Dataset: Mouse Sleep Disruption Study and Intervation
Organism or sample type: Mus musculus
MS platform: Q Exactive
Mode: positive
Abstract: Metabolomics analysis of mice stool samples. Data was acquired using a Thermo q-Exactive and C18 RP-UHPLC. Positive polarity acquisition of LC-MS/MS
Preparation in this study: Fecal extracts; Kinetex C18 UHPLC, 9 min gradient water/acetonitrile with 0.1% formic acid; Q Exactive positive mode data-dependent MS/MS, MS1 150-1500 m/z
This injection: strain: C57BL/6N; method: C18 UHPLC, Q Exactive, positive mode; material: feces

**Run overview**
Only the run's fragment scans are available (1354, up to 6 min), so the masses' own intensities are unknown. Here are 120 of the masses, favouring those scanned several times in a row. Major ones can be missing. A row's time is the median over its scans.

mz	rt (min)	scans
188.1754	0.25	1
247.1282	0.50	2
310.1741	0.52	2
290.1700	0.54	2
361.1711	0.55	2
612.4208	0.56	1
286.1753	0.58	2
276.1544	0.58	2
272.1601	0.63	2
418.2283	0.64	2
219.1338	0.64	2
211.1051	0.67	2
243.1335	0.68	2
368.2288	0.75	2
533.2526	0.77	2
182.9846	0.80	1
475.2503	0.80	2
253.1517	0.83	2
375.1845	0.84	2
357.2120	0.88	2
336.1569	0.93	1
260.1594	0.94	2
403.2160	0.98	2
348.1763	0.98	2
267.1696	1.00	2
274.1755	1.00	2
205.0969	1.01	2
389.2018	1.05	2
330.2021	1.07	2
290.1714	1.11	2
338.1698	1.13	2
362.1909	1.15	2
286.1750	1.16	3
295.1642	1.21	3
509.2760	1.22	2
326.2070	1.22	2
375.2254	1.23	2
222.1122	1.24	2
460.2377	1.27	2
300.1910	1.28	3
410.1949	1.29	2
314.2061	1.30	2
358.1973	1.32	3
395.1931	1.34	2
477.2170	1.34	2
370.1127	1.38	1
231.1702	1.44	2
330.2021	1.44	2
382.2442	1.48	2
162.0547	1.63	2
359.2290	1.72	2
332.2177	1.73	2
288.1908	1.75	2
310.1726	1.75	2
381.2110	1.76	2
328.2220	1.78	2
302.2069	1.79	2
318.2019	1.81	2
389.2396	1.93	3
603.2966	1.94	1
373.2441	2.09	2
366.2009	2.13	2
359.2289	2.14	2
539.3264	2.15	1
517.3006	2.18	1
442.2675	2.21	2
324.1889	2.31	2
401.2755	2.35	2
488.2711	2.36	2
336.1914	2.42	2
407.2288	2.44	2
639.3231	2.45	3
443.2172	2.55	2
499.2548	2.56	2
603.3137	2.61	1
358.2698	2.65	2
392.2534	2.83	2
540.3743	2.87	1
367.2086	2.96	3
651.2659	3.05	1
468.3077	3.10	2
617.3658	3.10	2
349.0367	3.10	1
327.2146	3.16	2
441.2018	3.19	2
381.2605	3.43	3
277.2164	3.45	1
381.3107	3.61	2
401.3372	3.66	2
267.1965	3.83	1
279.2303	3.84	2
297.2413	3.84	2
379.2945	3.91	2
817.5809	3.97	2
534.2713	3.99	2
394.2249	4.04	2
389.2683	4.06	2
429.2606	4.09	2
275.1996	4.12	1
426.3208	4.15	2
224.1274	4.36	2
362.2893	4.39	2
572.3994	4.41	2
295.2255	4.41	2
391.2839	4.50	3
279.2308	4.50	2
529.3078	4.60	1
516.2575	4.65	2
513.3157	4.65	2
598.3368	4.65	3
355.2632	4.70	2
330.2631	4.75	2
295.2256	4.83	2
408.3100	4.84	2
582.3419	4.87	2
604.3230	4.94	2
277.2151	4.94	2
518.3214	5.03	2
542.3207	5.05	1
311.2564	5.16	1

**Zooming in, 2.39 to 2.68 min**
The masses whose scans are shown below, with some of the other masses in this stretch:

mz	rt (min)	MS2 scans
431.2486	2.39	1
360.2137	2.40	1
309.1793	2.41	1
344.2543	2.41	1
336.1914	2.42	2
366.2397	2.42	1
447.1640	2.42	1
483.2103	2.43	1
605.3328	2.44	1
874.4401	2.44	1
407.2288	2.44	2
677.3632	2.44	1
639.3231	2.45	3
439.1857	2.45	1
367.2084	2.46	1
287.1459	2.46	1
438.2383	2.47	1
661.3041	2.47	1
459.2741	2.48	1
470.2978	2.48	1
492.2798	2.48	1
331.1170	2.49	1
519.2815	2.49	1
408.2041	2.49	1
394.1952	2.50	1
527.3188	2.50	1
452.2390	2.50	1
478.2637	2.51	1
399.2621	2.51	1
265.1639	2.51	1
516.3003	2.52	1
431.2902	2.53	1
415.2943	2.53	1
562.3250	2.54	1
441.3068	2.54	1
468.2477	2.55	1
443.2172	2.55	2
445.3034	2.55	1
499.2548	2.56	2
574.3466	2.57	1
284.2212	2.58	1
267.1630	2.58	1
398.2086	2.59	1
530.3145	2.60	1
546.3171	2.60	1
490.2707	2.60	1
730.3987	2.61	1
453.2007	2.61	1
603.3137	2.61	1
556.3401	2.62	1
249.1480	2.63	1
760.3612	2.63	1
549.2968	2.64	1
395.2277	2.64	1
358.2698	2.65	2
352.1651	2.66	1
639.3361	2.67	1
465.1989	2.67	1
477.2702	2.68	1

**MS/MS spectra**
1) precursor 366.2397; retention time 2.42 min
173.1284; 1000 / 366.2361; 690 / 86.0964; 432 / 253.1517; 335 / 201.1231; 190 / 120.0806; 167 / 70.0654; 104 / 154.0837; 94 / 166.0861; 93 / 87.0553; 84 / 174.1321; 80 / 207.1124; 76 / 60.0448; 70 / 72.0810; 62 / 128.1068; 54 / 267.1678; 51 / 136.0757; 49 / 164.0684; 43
Low-mass fragments fit 120.0806 C8H10N+, 87.0553 C3H7N2O+, 86.0964 C5H12N+, 72.0810 C4H10N+, 70.0654 C4H8N+, 60.0448 C2H6NO+. Commonly read as 120.0806 (phenylalanine immonium), 86.0964 (leucine or isoleucine immonium), though other structures fit.

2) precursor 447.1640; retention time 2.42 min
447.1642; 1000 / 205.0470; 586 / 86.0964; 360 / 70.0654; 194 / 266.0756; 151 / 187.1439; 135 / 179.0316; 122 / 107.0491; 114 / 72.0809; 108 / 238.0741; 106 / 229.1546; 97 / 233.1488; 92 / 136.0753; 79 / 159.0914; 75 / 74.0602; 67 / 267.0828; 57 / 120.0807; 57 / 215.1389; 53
Low-mass fragments fit 159.0914 C10H11N2+, 120.0807 C8H10N+, 86.0964 C5H12N+, 74.0602 C3H8NO+, 72.0809 C4H10N+, 70.0654 C4H8N+. Commonly read as 86.0964 (leucine or isoleucine immonium), 70.0654 (proline immonium), though other structures fit.

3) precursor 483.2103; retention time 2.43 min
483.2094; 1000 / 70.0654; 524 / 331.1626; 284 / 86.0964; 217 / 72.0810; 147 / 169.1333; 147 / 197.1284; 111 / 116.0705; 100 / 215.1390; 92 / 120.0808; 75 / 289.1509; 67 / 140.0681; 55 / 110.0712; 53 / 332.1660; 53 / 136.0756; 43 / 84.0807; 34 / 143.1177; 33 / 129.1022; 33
Candidate ion formulas, none certain: C26H31N2O7+ 0.23. Low-mass fragments fit 120.0808 C8H10N+, 116.0705 C5H10NO2+, 86.0964 C5H12N+, 84.0807 C5H10N+, 72.0810 C4H10N+, 70.0654 C4H8N+. Commonly read as 86.0964 (leucine or isoleucine immonium), 70.0654 (proline immonium), though other structures fit.

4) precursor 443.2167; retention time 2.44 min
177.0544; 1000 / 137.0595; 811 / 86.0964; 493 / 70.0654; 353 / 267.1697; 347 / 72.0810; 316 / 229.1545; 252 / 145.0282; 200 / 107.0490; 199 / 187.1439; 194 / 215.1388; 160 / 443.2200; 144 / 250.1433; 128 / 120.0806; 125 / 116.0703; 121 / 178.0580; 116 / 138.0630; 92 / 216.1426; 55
Tentative composition C24H31N2O6+.
Peak formulas, by exact mass: 443.2200: precursor; 267.1697: C14H23N2O3+ (loss of C10H8O3); 250.1433: C14H20NO3+ (loss of C10H11NO3); 229.1545: C11H21N2O3+; 215.1388: C10H19N2O3+; 187.1439: C9H19N2O2+; 177.0544: C10H9O3+; 145.0282: C9H5O2+; 137.0595: C8H9O2+; 120.0806: C8H10N+; 116.0703: C5H10NO2+; 107.0490: C7H7O+; 86.0964: C5H12N+; 72.0810: C4H10N+; 70.0654: C4H8N+

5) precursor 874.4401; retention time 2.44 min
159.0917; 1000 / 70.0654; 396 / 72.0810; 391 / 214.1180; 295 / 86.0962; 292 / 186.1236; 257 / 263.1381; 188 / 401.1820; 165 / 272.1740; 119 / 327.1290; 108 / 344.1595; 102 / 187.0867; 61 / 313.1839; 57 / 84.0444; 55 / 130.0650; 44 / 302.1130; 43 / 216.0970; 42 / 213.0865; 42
Low-mass fragments fit 159.0917 C10H11N2+, 86.0962 C5H12N+, 84.0444 C4H6NO+, 72.0810 C4H10N+, 70.0654 C4H8N+. Commonly read as 159.0917 (tryptophan immonium), 86.0962 (leucine or isoleucine immonium), 70.0654 (proline immonium), though other structures fit.

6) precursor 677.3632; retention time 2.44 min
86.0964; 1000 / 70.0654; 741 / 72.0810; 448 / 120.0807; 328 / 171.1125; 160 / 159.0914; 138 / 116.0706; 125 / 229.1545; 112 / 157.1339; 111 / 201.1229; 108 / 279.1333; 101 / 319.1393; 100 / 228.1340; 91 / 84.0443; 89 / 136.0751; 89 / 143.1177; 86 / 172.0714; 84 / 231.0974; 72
Low-mass fragments fit 159.0914 C10H11N2+, 157.1339 C8H17N2O+, 120.0807 C8H10N+, 116.0706 C5H10NO2+, 86.0964 C5H12N+, 84.0443 C4H6NO+, 72.0810 C4H10N+, 70.0654 C4H8N+. Commonly read as 120.0807 (phenylalanine immonium), 86.0964 (leucine or isoleucine immonium), 70.0654 (proline immonium), though other structures fit.

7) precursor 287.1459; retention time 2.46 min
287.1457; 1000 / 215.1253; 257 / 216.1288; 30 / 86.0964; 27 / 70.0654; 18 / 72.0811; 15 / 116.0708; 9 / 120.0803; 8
Low-mass fragments fit 86.0964 C5H12N+, 72.0811 C4H10N+, 70.0654 C4H8N+.

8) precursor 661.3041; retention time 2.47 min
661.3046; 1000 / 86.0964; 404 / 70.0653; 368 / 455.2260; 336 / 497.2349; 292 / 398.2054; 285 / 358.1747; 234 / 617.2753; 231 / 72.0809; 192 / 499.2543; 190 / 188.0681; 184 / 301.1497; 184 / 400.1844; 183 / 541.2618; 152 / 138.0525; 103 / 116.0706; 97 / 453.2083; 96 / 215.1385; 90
Ion C30H46N4NaO11+, likely [M+Na]+ of C30H46N4O11; structure open.
Peak formulas, by exact mass: 661.3046: precursor; 617.2753: C28H42N4NaO10+ (loss of C2H4O); 215.1385: C10H19N2O3+; 188.0681: C9H11NNaO2+; 138.0525: C5H9NNaO2+; 116.0706: C5H10NO2+; 86.0964: C5H12N+; 72.0809: C4H10N+; 70.0653: C4H8N+
Candidates for C30H46N4O11 [M+Na]+, with the chance of each: CC(C)CC(NC(=O)C(NCC(=O)C(O)C(O)C(O)CO)C(C)O)C(=O)NC(Cc1ccccc1)C(=O)N1CCCC1C(=O)O (in silico): 0.09; CC(C)CC(NC(=O)C1CCCN1C(=O)C(NCC(=O)C(O)C(O)C(O)CO)C(C)O)C(=O)NC(Cc1ccccc1)C(=O)O (in silico): 0.07; not listed: 0.84

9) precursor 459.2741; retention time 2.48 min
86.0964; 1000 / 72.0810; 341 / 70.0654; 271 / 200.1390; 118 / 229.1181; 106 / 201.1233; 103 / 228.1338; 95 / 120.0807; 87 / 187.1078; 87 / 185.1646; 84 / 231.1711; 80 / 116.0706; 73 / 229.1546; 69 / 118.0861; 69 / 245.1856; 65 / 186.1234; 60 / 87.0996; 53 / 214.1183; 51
Low-mass fragments fit 120.0807 C8H10N+, 118.0861 C5H12NO2+, 116.0706 C5H10NO2+, 86.0964 C5H12N+, 72.0810 C4H10N+, 70.0654 C4H8N+. Commonly read as 86.0964 (leucine or isoleucine immonium), 70.0654 (proline immonium), though other structures fit.

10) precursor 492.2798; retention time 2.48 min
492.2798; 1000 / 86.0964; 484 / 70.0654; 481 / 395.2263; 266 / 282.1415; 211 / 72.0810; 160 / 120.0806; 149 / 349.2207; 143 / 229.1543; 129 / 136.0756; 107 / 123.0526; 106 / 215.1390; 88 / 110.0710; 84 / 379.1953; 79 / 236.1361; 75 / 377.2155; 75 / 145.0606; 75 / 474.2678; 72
Ion C22H39N5NaO6+, likely [M+Na]+ of C22H39N5O6; structure open. This ion alone may not settle the call.
Peak formulas, by exact mass: 492.2798: precursor; 474.2678: C22H37N5NaO5+ (loss of H2O); 377.2155: C17H30N4NaO4+ (loss of C5H9NO2); 349.2207: C16H30N4NaO3+ (loss of C6H9NO3); 229.1543: C11H21N2O3+; 215.1390: C10H19N2O3+; 145.0606: C5H9N2O3+; 136.0756: C8H10NO+; 123.0526: C4H8N2NaO+; 120.0806: C8H10N+; 110.0710: C5H8N3+; 86.0964: C5H12N+; 72.0810: C4H10N+; 70.0654: C4H8N+

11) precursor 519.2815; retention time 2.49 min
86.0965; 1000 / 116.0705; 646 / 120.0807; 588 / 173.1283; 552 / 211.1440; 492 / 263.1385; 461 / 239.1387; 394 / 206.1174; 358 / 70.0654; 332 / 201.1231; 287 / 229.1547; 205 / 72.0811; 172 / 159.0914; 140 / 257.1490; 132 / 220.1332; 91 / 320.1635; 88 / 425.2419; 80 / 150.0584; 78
Ion C26H39N4O7+, likely [M+H]+ of C26H38N4O7; structure open. Likely class: Carboxylic acids and derivatives. This scan alone may not settle the call.
Peak formulas, by exact mass: 425.2419: C25H33N2O4+ (loss of CH6N2O3); 263.1385: C14H19N2O3+; 257.1490: C12H21N2O4+; 239.1387: C12H19N2O3+; 229.1547: C11H21N2O3+; 220.1332: C13H18NO2+; 211.1440: C11H19N2O2+; 206.1174: C12H16NO2+; 201.1231: C9H17N2O3+; 173.1283: C8H17N2O2+; 159.0914: C10H11N2+; 120.0807: C8H10N+; 116.0705: C5H10NO2+; 86.0965: C5H12N+; 72.0811: C4H10N+; 70.0654: C4H8N+

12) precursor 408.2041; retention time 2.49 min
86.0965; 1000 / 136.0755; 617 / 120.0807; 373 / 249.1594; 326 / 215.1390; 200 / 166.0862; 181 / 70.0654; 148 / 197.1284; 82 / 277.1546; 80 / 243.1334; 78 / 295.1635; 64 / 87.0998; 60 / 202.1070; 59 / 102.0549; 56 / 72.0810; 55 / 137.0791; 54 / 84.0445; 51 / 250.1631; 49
Candidate ion formulas, none certain: C20H31N3O4P+ 0.19. Low-mass fragments fit 120.0807 C8H10N+, 102.0549 C4H8NO2+, 86.0965 C5H12N+, 84.0445 C4H6NO+, 72.0810 C4H10N+, 70.0654 C4H8N+. Commonly read as 120.0807 (phenylalanine immonium), 86.0965 (leucine or isoleucine immonium), though other structures fit.

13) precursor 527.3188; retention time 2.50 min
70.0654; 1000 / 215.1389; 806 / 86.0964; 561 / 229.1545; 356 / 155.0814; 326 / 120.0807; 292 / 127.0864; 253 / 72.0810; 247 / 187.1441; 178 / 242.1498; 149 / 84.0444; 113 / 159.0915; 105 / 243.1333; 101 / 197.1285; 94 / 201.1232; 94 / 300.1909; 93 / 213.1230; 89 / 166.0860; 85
Ion C24H43N6O7+, likely [M+H]+ of C24H42N6O7; structure open. Likely class: Polypeptides.
Peak formulas, by exact mass: 300.1909: C14H26N3O4+; 243.1333: C11H19N2O4+; 242.1498: C11H20N3O3+; 229.1545: C11H21N2O3+; 215.1389: C10H19N2O3+; 213.1230: C10H17N2O3+; 201.1232: C9H17N2O3+; 197.1285: C10H17N2O2+; 187.1441: C9H19N2O2+; 166.0860: C9H12NO2+; 159.0915: C10H11N2+; 155.0814: C7H11N2O2+; 127.0864: C6H11N2O+; 120.0807: C8H10N+; 86.0964: C5H12N+; 84.0444: C4H6NO+; 72.0810: C4H10N+; 70.0654: C4H8N+

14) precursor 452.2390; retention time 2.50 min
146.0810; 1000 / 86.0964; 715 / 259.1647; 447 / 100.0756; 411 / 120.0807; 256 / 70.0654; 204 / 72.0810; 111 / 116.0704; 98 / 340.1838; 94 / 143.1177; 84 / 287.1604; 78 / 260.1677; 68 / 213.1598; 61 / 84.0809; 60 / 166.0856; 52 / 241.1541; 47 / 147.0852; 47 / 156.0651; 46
Ion C22H34N3O7+, likely [M+H]+ of C22H33N3O7; structure open. Likely class: Carboxylic acids and derivatives.
Peak formulas, by exact mass: 287.1604: C13H23N2O5+ (loss of C9H11NO2); 259.1647: C12H23N2O4+ (loss of C10H11NO3); 241.1541: C12H21N2O3+; 213.1598: C11H21N2O2+; 166.0856: C9H12NO2+; 156.0651: C7H10NO3+; 146.0810: C6H12NO3+; 143.1177: C7H15N2O+; 120.0807: C8H10N+; 116.0704: C5H10NO2+; 100.0756: C5H10NO+; 86.0964: C5H12N+; 84.0809: C5H10N+; 72.0810: C4H10N+; 70.0654: C4H8N+

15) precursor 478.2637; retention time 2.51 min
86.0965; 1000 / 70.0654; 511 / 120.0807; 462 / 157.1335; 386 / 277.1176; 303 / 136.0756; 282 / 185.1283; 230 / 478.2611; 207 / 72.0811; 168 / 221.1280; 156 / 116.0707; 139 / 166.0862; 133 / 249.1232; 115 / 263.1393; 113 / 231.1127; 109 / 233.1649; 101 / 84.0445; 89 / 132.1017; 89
Ion C23H36N5O6+, likely [M+H]+ of C23H35N5O6; structure open. Likely class: Polypeptides. This scan alone may not settle the call.
Peak formulas, by exact mass: 478.2611: precursor; 277.1176: C14H17N2O4+; 263.1393: C14H19N2O3+; 249.1232: C13H17N2O3+; 233.1649: C14H21N2O+; 231.1127: C13H15N2O2+; 221.1280: C12H17N2O2+; 185.1283: C9H17N2O2+; 166.0862: C9H12NO2+; 157.1335: C8H17N2O+; 136.0756: C8H10NO+; 132.1017: C6H14NO2+; 120.0807: C8H10N+; 116.0707: C5H10NO2+; 86.0965: C5H12N+; 84.0445: C4H6NO+; 72.0811: C4H10N+; 70.0654: C4H8N+
Candidates for C23H35N5O6 [M+H]+, with the chance of each: CC(C)C(NC(=O)C(NC(=O)C(Cc1ccccc1)NC(=O)C(N)CC(N)=O)C(C)C)C(=O)O (in silico): 0.17; not listed: 0.83

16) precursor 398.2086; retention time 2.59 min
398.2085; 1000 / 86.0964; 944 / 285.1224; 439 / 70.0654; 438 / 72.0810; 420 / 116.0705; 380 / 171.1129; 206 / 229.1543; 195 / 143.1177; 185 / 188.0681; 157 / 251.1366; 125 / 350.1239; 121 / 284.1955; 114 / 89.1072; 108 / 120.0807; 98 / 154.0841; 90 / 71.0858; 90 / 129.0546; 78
Low-mass fragments fit 120.0807 C8H10N+, 116.0705 C5H10NO2+, 89.1072 C4H13N2+, 86.0964 C5H12N+, 72.0810 C4H10N+, 71.0858 C5H11+, 70.0654 C4H8N+. Commonly read as 86.0964 (leucine or isoleucine immonium), 70.0654 (proline immonium), though other structures fit.

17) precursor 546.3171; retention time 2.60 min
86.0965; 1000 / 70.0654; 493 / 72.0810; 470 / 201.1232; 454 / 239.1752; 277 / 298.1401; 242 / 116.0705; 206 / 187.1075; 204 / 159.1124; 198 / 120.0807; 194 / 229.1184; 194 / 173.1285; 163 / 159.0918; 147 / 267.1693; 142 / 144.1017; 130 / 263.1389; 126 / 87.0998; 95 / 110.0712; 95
Candidate ion formulas, none certain: C29H44N3O7+ 0.09. Low-mass fragments fit 159.0918 C10H11N2+, 120.0807 C8H10N+, 116.0705 C5H10NO2+, 86.0965 C5H12N+, 72.0810 C4H10N+, 70.0654 C4H8N+. Commonly read as 120.0807 (phenylalanine immonium), 86.0965 (leucine or isoleucine immonium), 70.0654 (proline immonium), though other structures fit.

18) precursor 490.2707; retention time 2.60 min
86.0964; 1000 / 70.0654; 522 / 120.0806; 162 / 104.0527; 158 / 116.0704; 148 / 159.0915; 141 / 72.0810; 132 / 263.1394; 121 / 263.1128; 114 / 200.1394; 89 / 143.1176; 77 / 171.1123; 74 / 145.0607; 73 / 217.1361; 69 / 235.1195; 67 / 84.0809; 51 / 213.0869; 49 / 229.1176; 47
Low-mass fragments fit 159.0915 C10H11N2+, 145.0607 C5H9N2O3+, 120.0806 C8H10N+, 116.0704 C5H10NO2+, 86.0964 C5H12N+, 84.0809 C5H10N+, 72.0810 C4H10N+, 70.0654 C4H8N+. Commonly read as 120.0806 (phenylalanine immonium), 86.0964 (leucine or isoleucine immonium), 70.0654 (proline immonium), though other structures fit.

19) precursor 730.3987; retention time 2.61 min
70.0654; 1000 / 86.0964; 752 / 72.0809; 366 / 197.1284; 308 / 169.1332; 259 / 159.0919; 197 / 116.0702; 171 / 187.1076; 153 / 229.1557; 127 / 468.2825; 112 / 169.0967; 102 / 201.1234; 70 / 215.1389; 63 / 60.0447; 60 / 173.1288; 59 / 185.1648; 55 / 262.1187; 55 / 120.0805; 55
Low-mass fragments fit 120.0805 C8H10N+, 116.0702 C5H10NO2+, 86.0964 C5H12N+, 72.0809 C4H10N+, 70.0654 C4H8N+, 60.0447 C2H6NO+. Commonly read as 86.0964 (leucine or isoleucine immonium), 70.0654 (proline immonium), though other structures fit.

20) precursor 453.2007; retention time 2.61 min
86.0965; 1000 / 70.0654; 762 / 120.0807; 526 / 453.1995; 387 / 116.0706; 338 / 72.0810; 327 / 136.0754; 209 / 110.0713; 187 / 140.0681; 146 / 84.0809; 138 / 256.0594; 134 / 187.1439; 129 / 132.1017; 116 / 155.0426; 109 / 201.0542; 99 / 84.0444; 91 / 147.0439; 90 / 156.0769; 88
Low-mass fragments fit 120.0807 C8H10N+, 116.0706 C5H10NO2+, 86.0965 C5H12N+, 84.0809 C5H10N+, 84.0444 C4H6NO+, 72.0810 C4H10N+, 70.0654 C4H8N+. Commonly read as 120.0807 (phenylalanine immonium), 86.0965 (leucine or isoleucine immonium), 70.0654 (proline immonium), though other structures fit.

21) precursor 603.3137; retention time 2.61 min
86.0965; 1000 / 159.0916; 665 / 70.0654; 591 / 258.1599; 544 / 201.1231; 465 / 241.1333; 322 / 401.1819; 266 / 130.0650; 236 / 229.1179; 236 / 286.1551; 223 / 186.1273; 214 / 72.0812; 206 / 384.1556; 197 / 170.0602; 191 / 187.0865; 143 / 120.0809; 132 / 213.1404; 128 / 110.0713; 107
Ion C29H43N6O8+, likely [M+H]+ of C29H42N6O8; structure open.
Peak formulas, by exact mass: 401.1819: C20H25N4O5+; 384.1556: C20H22N3O5+; 286.1551: C16H20N3O2+; 258.1599: C15H20N3O+; 241.1333: C15H17N2O+; 201.1231: C9H17N2O3+; 187.0865: C11H11N2O+; 186.1273: C13H16N+; 170.0602: C11H8NO+; 159.0916: C10H11N2+; 130.0650: C9H8N+; 120.0809: C8H10N+; 110.0713: C5H8N3+; 86.0965: C5H12N+; 72.0812: C4H10N+; 70.0654: C4H8N+

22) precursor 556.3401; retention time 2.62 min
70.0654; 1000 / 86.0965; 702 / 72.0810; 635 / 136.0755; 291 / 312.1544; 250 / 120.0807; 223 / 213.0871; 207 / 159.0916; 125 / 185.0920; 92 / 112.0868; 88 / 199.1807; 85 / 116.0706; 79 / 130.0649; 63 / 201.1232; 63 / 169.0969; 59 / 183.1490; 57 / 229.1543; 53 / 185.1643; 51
Low-mass fragments fit 159.0916 C10H11N2+, 130.0649 C9H8N+, 120.0807 C8H10N+, 116.0706 C5H10NO2+, 86.0965 C5H12N+, 72.0810 C4H10N+, 70.0654 C4H8N+. Commonly read as 120.0807 (phenylalanine immonium), 86.0965 (leucine or isoleucine immonium), 70.0654 (proline immonium), though other structures fit.

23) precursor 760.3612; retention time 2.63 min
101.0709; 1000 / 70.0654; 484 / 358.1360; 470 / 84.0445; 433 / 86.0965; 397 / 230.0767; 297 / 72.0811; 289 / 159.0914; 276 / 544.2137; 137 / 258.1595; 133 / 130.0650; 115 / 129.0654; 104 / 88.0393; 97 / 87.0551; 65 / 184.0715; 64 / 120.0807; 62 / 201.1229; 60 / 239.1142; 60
Ion C34H50N9O11+, likely [M+H]+ of C34H49N9O11; structure open. Likely class: Polypeptides. This scan alone may not settle the call.
Peak formulas, by exact mass: 258.1595: C15H20N3O+; 239.1142: C10H15N4O3+; 230.0767: C8H12N3O5+; 201.1229: C9H17N2O3+; 184.0715: C7H10N3O3+; 159.0914: C10H11N2+; 130.0650: C9H8N+; 129.0654: C5H9N2O2+; 120.0807: C8H10N+; 101.0709: C4H9N2O+; 88.0393: C3H6NO2+; 87.0551: C3H7N2O+; 86.0965: C5H12N+; 84.0445: C4H6NO+; 72.0811: C4H10N+; 70.0654: C4H8N+
Candidates for C34H49N9O11 [M+H]+, with the chance of each: CC(C)C(NC(=O)C(NC(=O)C(Cc1c[nH]c2ccccc12)NC(=O)C(CCC(N)=O)NC(=O)C(CC(=O)O)NC(=O)C(N)CC(N)=O)C(C)C)C(=O)O (in silico): 0.16; not listed: 0.84

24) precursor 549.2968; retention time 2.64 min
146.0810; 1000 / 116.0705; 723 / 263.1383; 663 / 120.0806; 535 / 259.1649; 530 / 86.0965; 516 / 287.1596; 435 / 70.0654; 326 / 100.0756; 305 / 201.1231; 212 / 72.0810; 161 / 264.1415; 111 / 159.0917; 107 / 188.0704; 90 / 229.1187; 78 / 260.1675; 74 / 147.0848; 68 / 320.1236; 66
Candidate ion formulas, none certain: C29H45N2O6S+ 0.19. Low-mass fragments fit 159.0917 C10H11N2+, 146.0810 C6H12NO3+, 120.0806 C8H10N+, 116.0705 C5H10NO2+, 86.0965 C5H12N+, 72.0810 C4H10N+, 70.0654 C4H8N+. Commonly read as 120.0806 (phenylalanine immonium), 86.0965 (leucine or isoleucine immonium), 70.0654 (proline immonium), though other structures fit.

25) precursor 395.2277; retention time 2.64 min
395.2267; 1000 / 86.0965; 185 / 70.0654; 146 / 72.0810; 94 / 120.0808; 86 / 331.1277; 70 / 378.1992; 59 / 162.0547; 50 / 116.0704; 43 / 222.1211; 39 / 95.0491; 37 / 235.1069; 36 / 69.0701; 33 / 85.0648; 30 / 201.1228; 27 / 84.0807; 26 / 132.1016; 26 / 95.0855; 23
Tentative composition C19H31N4O5+.
Peak formulas, by exact mass: 395.2267: precursor; 235.1069: C12H15N2O3+ (loss of C7H16N2O2); 201.1228: C9H17N2O3+ (loss of C10H14N2O2); 162.0547: C9H8NO2+; 132.1016: C6H14NO2+; 120.0808: C8H10N+; 116.0704: C5H10NO2+; 95.0855: C7H11+; 95.0491: C6H7O+; 86.0965: C5H12N+; 85.0648: C5H9O+; 84.0807: C5H10N+; 72.0810: C4H10N+; 70.0654: C4H8N+; 69.0701: C5H9+

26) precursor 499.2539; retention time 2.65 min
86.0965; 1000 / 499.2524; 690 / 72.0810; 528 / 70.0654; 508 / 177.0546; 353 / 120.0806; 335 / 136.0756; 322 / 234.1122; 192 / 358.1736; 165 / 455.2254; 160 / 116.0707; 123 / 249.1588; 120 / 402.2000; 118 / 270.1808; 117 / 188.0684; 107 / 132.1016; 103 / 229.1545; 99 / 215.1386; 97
Tentative composition C26H35N4O6+. This ion alone may not settle the call.
Peak formulas, by exact mass: 499.2524: precursor; 402.2000: C21H28N3O5+ (loss of C5H7NO); 358.1736: C19H24N3O4+ (loss of C7H11NO2); 270.1808: C13H24N3O3+; 249.1588: C14H21N2O2+; 234.1122: C13H16NO3+; 229.1545: C11H21N2O3+; 215.1386: C10H19N2O3+; 177.0546: C10H9O3+; 136.0756: C8H10NO+; 132.1016: C6H14NO2+; 120.0806: C8H10N+; 116.0707: C5H10NO2+; 86.0965: C5H12N+; 72.0810: C4H10N+; 70.0654: C4H8N+

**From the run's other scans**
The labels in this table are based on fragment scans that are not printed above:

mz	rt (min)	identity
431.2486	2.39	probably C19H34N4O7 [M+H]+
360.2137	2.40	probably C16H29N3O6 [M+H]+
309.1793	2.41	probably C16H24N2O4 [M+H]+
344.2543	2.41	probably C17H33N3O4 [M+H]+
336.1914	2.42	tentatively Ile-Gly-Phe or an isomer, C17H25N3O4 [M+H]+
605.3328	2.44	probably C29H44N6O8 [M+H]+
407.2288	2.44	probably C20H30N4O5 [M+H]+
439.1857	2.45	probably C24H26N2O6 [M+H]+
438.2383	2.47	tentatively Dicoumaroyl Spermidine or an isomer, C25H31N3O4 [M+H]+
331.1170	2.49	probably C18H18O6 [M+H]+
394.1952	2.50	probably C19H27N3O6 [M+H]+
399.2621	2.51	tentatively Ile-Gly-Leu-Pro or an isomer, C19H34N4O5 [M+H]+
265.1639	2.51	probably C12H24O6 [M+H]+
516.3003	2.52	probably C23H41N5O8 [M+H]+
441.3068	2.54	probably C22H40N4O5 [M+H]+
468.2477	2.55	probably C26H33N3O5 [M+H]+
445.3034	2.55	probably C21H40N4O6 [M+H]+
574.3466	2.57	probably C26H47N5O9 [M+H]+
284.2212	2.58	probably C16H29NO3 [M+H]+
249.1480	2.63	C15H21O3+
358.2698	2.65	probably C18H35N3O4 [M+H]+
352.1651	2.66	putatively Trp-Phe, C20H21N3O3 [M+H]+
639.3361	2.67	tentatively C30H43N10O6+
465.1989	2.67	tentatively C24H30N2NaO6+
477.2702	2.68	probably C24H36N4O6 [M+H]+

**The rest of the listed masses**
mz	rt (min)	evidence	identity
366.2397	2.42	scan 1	no label
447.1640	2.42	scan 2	no label
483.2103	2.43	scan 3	no label
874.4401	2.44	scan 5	no label
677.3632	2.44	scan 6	no label
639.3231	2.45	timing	probably [M+H]+ of the molecule that gives 661.3041 (C30H46N4O11)
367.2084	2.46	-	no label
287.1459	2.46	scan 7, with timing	probably [M+Na]+ of the molecule that gives 265.1639 (C12H24O6)
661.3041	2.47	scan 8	probably C30H46N4O11 [M+Na]+
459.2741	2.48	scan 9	no label
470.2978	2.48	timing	probably [M+H]+ of the molecule that gives 492.2798 (C22H39N5O6)
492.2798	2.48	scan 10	probably C22H39N5O6 [M+Na]+
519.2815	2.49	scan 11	probably C26H38N4O7 [M+H]+
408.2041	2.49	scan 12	no label
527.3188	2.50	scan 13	probably C24H42N6O7 [M+H]+
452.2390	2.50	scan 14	probably C22H33N3O7 [M+H]+
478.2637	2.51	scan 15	probably C23H35N5O6 [M+H]+
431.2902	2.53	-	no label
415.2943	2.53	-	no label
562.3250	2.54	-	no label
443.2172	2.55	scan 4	tentatively C24H31N2O6+
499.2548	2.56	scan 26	tentatively C26H35N4O6+
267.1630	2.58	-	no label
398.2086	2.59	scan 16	no label
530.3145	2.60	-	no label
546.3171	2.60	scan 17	no label
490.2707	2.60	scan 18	no label
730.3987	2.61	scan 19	no label
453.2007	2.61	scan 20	no label
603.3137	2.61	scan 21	probably C29H42N6O8 [M+H]+
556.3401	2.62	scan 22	no label
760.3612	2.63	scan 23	probably C34H49N9O11 [M+H]+
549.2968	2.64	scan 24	no label
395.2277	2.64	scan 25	tentatively C19H31N4O5+

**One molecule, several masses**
- At 2.47 min, 2 masses probably come from one molecule, C30H46N4O11: 661.3041 [M+Na]+ and 639.3231 [M+H]+.
- At 2.48 min, 2 masses probably come from one molecule, C22H39N5O6: 492.2798 [M+Na]+ and 470.2978 [M+H]+.
- At 2.51 min, 2 masses probably come from one molecule, C12H24O6: 265.1639 [M+H]+ and 287.1459 [M+Na]+.